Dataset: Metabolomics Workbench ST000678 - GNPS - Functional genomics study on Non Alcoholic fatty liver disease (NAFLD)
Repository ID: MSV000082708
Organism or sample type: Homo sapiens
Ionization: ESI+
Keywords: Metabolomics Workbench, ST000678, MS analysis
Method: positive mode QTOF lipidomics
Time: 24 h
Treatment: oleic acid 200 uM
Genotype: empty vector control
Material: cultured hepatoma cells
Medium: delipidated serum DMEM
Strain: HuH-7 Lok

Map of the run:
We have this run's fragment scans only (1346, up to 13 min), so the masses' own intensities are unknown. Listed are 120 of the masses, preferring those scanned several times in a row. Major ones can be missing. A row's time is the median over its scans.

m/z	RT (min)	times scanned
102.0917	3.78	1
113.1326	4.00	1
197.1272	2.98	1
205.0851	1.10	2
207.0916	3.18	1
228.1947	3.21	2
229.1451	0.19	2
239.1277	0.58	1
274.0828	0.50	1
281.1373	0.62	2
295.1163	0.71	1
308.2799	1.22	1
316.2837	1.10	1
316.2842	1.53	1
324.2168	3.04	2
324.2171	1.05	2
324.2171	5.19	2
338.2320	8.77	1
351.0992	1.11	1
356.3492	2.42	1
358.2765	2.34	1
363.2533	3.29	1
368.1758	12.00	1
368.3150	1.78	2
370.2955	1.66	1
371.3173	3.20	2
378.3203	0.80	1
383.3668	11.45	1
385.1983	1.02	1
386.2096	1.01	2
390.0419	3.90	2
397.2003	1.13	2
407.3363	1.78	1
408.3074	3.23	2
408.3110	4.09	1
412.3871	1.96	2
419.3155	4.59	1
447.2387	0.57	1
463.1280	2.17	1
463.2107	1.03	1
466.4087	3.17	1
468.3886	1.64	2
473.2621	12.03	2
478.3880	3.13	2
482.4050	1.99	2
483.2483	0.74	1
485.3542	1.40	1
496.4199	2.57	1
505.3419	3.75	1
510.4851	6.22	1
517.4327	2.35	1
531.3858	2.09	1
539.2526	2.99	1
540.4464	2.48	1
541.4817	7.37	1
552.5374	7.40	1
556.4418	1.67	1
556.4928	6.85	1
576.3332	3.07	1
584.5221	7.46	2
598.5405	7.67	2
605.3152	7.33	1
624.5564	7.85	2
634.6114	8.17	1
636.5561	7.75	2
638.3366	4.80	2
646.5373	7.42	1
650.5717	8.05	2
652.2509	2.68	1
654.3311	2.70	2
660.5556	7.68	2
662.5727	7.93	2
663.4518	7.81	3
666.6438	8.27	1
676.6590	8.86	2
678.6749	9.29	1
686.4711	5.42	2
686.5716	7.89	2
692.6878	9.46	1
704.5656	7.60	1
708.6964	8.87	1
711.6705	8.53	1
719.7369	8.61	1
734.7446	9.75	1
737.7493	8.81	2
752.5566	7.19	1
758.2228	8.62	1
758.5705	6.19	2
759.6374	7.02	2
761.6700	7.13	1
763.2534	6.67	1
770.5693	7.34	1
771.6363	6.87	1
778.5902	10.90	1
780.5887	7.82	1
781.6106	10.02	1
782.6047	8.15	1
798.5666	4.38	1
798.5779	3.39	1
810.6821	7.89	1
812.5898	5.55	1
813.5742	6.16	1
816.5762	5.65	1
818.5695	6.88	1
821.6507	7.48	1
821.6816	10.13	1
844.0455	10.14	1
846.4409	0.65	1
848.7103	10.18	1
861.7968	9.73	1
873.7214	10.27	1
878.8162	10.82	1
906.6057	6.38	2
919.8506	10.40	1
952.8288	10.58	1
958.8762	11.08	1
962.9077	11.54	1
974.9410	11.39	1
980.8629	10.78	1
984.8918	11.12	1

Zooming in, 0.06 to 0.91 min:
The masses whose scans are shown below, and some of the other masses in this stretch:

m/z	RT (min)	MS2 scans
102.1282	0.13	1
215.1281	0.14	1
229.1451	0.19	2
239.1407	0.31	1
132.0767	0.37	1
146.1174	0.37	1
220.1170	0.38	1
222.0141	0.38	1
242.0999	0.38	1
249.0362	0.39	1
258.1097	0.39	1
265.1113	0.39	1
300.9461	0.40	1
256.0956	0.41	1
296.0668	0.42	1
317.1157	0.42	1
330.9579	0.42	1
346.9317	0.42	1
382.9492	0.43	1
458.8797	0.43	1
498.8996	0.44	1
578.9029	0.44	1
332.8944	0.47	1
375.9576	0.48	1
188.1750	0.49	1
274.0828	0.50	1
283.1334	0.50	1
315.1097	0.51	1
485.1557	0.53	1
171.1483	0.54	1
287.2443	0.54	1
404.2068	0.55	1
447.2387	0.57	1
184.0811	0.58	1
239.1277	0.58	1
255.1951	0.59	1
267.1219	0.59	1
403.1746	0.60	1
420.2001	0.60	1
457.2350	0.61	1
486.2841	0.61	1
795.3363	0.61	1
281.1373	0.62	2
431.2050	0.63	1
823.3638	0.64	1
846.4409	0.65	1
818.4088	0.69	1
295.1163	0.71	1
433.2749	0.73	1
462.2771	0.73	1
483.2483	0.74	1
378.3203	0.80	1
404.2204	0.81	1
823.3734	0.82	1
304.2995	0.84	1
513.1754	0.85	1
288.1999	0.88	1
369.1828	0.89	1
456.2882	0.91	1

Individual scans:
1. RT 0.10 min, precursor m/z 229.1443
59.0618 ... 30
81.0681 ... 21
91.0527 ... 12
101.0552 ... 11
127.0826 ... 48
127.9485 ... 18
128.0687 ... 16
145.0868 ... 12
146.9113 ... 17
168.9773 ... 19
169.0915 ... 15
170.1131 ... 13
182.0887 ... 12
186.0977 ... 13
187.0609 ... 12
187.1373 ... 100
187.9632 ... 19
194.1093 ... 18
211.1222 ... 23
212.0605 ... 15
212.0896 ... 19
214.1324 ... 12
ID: No confident formula. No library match.

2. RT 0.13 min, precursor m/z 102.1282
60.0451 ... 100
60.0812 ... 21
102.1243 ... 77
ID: Mass differences fit C3H6 to 60.0812. Low-mass fragments fit 60.0812 C3H10N+. No confident formula. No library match.

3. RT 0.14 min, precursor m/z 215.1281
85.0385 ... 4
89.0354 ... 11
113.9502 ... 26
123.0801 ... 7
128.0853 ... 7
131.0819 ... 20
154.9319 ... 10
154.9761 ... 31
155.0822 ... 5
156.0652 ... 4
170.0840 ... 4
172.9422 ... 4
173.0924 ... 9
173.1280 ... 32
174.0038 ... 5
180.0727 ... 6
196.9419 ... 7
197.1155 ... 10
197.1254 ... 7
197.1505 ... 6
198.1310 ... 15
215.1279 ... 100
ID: Best ion formula, uncertain: C11H19O4+. This spectrum alone may not be enough to confirm it. Much of the strong signal is not assigned to this ion.

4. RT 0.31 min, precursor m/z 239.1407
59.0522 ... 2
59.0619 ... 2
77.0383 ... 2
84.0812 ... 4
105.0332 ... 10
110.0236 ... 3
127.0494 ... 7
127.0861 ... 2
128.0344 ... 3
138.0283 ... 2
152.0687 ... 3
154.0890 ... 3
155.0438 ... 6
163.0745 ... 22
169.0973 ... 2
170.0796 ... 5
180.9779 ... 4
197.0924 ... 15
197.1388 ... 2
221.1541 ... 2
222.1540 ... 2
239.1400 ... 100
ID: Low-mass fragments fit 128.0344 C5H6NO3+, 110.0236 C5H4NO2+, 84.0812 C5H10N+, 77.0383 C6H5+. No confident formula. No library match.

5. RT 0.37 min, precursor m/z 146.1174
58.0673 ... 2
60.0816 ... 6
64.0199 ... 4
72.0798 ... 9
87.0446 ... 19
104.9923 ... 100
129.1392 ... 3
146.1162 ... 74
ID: Ion formula C7H16NO2+; adduct and structure open. Much of the strong signal is not assigned to this ion.

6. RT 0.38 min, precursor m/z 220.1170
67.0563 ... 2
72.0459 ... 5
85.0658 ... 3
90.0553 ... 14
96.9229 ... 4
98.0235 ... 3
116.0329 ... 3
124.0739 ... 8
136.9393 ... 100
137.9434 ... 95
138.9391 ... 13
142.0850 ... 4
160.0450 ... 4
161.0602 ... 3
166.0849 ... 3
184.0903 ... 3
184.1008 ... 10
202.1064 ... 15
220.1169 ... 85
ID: Ion formula C9H18NO5+; adduct and structure open. Much of the strong signal is not assigned to this ion.

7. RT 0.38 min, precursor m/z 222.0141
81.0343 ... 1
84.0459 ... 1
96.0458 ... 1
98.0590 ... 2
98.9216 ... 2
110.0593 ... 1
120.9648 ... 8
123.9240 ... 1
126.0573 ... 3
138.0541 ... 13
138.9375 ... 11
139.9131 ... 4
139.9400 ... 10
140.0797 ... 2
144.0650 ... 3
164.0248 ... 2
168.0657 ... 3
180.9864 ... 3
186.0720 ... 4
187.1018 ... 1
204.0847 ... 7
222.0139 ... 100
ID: No confident formula. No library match.

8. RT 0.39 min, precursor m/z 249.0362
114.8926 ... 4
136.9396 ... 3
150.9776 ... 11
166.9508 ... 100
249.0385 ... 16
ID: Likely inorganic or metal-containing ion.

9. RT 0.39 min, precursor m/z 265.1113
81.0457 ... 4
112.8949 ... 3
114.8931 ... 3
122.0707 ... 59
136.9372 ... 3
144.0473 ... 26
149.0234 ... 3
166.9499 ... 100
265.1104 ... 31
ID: Ion formula C12H17N4OS+; adduct and structure open.

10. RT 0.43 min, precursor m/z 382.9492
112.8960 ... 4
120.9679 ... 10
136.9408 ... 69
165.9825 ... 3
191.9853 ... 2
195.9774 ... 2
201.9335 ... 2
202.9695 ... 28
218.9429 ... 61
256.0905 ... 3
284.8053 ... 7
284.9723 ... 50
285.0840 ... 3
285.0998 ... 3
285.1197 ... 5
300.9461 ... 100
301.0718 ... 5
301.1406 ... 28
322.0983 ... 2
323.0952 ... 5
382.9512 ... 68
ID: Likely inorganic or metal-containing ion.

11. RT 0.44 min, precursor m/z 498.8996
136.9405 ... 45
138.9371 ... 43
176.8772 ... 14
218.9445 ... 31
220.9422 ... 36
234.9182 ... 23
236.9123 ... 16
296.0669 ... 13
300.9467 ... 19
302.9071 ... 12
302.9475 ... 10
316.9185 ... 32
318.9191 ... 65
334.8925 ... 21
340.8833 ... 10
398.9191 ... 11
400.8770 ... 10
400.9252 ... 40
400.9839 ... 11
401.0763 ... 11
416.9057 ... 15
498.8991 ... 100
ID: Likely salt cluster ion.

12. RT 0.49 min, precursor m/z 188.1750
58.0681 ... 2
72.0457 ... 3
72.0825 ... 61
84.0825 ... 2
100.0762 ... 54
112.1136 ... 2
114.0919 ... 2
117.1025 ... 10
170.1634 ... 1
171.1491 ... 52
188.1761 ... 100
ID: [M+H]+, C9H21N3O, CC(=O)NCCCNCCCCN, N1-Acetylspermidine [level 2]. Compound class: Organic acids and derivatives > Carboximidic acids and derivatives.
Peak formulas, by exact mass: m/z 188.1761 C9H22N3O+ (precursor); m/z 171.1491 C9H19N2O+ loss of NH3; m/z 117.1025 C5H13N2O+ (piece *NCCCNC(C)=O); m/z 114.0919 C6H12NO+ loss of C3H10N2; m/z 100.0762 C5H10NO+ (piece *CCCNC(C)=O)

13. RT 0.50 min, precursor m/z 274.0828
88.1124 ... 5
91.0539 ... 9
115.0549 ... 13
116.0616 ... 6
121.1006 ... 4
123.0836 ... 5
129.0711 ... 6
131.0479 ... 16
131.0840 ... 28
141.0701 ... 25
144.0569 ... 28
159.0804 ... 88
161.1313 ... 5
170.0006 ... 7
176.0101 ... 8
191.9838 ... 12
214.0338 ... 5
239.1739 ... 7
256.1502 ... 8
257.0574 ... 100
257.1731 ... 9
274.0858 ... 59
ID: Mass differences fit NH3 to 257.0574. Ranked ion formulas (unconfirmed): C11H17NO5P+ 0.63. If C11H17NO5P+: peaks explained: 257.0574 C11H14O5P+, 176.0101 C5H7NO4P+, 170.0006 C6H5NO3P+, 141.0701 C11H9+, 131.0479 C9H7O+, 121.1006 C9H13+, 115.0549 C9H7+, 91.0539 C7H7+, 88.1124 C5H14N+. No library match.

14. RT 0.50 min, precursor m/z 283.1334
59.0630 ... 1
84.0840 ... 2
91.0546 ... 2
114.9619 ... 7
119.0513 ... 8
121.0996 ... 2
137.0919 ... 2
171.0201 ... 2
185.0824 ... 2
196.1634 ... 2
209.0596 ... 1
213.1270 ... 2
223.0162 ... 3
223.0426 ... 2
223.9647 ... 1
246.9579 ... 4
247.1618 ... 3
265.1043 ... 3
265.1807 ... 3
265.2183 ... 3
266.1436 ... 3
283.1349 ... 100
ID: Low-mass fragments fit 91.0546 C7H7+. No confident formula. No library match.

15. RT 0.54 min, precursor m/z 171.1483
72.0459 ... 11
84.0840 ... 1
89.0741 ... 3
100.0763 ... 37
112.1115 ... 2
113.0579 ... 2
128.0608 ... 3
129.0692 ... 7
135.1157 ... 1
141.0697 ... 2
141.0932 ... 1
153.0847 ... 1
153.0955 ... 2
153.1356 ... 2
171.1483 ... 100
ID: Comes out with scan 12, and the two masses fit one molecule, C9H21N3O, as [M+H]+ there and [M+H-NH3]+ here. That would make the ion C9H19N2O+.
Peak formulas, by exact mass: m/z 171.1483 C9H19N2O+ (precursor); m/z 112.1115 C7H14N+ loss of C2H5NO; m/z 100.0763 C5H10NO+ loss of C4H9N

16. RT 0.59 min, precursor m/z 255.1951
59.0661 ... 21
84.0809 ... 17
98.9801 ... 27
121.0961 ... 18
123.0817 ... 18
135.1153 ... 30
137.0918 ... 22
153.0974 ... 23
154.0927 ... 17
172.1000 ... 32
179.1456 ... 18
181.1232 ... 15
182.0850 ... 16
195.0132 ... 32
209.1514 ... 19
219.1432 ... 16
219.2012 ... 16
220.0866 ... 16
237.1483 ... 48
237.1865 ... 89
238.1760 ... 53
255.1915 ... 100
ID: No confident formula. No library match.

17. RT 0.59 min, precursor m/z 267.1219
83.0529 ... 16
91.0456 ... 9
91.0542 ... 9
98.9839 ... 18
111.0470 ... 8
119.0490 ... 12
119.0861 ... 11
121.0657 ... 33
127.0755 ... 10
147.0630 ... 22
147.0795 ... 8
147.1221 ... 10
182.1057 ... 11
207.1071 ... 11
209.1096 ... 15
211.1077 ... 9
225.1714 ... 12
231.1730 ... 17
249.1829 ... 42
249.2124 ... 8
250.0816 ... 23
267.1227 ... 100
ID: Low-mass fragments fit 121.0657 C8H9O+, 119.0861 C9H11+, 91.0542 C7H7+. No confident formula. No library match.

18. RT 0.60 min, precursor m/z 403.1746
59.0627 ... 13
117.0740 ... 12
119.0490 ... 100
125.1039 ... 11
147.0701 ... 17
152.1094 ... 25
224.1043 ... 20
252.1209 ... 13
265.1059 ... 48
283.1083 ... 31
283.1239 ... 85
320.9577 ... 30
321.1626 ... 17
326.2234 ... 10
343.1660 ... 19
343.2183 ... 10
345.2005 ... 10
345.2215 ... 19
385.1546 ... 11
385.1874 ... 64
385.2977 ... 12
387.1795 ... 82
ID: Best ion formula, uncertain: C22H27O7+. This scan alone may not settle the call.

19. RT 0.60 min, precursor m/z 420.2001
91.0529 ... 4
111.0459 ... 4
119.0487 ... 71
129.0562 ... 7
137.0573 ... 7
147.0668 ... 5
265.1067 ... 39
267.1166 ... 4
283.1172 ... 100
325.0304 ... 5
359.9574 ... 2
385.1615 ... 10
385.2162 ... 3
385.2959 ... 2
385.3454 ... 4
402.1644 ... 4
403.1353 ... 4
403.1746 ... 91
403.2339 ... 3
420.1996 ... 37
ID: Mass differences fit NH3 to 403.1746, H2O + NH3 to 385.1615. Ranked ion formulas (unconfirmed): C22H30NO7+ 0.69. Top candidate: [M+NH4]+ of C22H26O7. If C22H30NO7+: peaks explained: 403.1746 C22H27O7+, 385.1615 C22H25O6+, 283.1172 C14H19O6+, 265.1067 C14H17O5+, 119.0487 C8H7O+. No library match.

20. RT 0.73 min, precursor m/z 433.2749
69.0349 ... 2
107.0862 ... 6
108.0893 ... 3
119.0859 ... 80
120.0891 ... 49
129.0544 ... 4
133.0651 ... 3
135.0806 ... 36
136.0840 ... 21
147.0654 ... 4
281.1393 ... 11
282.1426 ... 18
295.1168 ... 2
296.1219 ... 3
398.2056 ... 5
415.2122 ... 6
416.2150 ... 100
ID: Low-mass fragments fit 119.0859 C9H11+, 107.0862 C8H11+. No confident formula. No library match.

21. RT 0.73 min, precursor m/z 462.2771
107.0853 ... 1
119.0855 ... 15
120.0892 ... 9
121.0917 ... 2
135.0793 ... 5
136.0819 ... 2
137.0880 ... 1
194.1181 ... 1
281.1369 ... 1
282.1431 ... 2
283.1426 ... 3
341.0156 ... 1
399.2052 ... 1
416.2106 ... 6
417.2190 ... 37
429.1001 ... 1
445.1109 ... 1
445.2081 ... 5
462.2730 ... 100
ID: Mass differences fit C2H7N to 417.2190. Low-mass fragments fit 119.0855 C9H11+. No confident formula. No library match.

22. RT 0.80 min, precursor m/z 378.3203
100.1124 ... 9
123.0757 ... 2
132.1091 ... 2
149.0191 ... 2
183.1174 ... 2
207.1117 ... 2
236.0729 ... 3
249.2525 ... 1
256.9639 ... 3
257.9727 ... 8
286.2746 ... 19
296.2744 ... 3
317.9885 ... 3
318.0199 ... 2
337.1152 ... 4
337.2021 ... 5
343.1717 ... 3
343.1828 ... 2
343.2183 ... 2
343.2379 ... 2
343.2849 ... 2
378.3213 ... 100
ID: Mass differences fit H2O + NH3 to 343.2849. Low-mass fragments fit 100.1124 C6H14N+. No confident formula. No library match.

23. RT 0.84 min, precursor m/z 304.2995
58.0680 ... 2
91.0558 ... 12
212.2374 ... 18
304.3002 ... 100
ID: Best ion formula, uncertain: C21H38N+. This scan alone may not settle the call.
Peak formulas, by exact mass: m/z 304.3002 C21H38N+ (precursor); m/z 212.2374 C14H30N+ loss of C7H8

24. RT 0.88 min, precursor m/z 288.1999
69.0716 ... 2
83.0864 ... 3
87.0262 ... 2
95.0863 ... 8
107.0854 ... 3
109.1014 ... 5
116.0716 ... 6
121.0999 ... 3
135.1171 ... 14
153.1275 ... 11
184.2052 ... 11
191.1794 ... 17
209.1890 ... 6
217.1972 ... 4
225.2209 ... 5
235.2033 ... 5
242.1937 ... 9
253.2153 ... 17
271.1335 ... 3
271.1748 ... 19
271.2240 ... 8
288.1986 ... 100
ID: Likely formula C15H29NO2S ([M+H]+, ion C15H30NO2S+).
Peak formulas, by exact mass: m/z 288.1986 C15H30NO2S+ (precursor); m/z 242.1937 C14H28NS+ loss of CH2O2; m/z 225.2209 C15H29O+ loss of HNOS; m/z 217.1972 C13H29S+ loss of C2HNO2; m/z 209.1890 C14H25O+ loss of CH5NOS; m/z 191.1794 C14H23+; m/z 184.2052 C12H26N+; m/z 153.1275 C10H17O+; m/z 135.1171 C10H15+; m/z 121.0999 C9H13+; m/z 109.1014 C8H13+; m/z 107.0854 C8H11+; m/z 95.0863 C7H11+; m/z 87.0262 C4H7S+; m/z 83.0864 C6H11+
Candidates for C15H29NO2S [M+H]+, with the chance of each: 2-undecyl-1,3-thiazolidine-4-carboxylic Acid, CCCCCCCCCCCC1NC(C(=O)O)CS1 (50%); something else (50%)

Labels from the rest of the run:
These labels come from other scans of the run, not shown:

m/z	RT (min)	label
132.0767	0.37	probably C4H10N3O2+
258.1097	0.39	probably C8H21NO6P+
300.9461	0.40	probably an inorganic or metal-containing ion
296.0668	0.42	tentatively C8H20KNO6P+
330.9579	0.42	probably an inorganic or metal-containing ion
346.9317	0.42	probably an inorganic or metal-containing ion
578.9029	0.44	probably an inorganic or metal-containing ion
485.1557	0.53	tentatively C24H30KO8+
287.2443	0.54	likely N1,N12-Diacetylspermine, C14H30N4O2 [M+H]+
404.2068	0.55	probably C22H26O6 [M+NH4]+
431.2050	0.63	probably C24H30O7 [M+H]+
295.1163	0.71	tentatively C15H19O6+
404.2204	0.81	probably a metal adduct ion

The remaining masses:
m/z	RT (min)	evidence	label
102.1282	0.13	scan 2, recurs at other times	not assigned (perhaps background, or a peak's tail)
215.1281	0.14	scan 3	tentatively C11H19O4+ (the spectrum may be mixed)
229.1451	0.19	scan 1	not assigned
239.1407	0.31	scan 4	not assigned
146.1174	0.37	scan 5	probably C7H16NO2+ (the spectrum may be mixed)
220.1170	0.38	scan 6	probably C9H18NO5+ (the spectrum may be mixed)
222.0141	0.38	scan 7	not assigned
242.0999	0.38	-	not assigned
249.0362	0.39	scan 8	probably an inorganic or metal-containing ion
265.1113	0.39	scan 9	probably C12H17N4OS+
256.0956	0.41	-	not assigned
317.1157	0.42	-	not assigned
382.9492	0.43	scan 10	probably an inorganic or metal-containing ion
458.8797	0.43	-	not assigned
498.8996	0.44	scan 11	probably a salt cluster ion
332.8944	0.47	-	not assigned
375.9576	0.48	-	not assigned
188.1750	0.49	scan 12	putatively N1-Acetylspermidine, C9H21N3O [M+H]+
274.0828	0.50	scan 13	not assigned
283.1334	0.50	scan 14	not assigned
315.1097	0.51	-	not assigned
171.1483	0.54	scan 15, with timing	probably [M+H-NH3]+ of the molecule that gives 188.1750 (putatively N1-Acetylspermidine)
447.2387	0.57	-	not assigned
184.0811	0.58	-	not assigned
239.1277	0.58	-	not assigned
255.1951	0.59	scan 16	not assigned
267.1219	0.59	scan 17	not assigned
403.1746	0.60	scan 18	tentatively C22H27O7+
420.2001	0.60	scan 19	not assigned
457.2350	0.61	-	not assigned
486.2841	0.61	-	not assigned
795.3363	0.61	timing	probably [2M+Na]+ of the molecule that gives 404.2068 (C22H26O6)
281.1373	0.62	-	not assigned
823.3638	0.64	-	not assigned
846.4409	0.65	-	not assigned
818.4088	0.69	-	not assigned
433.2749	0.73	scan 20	not assigned
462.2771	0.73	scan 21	not assigned
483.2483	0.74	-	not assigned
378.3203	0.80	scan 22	not assigned
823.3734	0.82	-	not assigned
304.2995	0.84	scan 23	tentatively C21H38N+
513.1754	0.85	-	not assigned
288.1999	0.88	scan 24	probably C15H29NO2S [M+H]+
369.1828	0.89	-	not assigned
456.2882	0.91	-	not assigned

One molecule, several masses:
- At 0.49 min, 2 masses probably come from one molecule, putatively N1-Acetylspermidine (C9H21N3O): 188.1750 [M+H]+ and 171.1483 [M+H-NH3]+.
- At 0.55 min, 2 masses probably come from one molecule, C22H26O6: 404.2068 [M+NH4]+ and 795.3363 [2M+Na]+.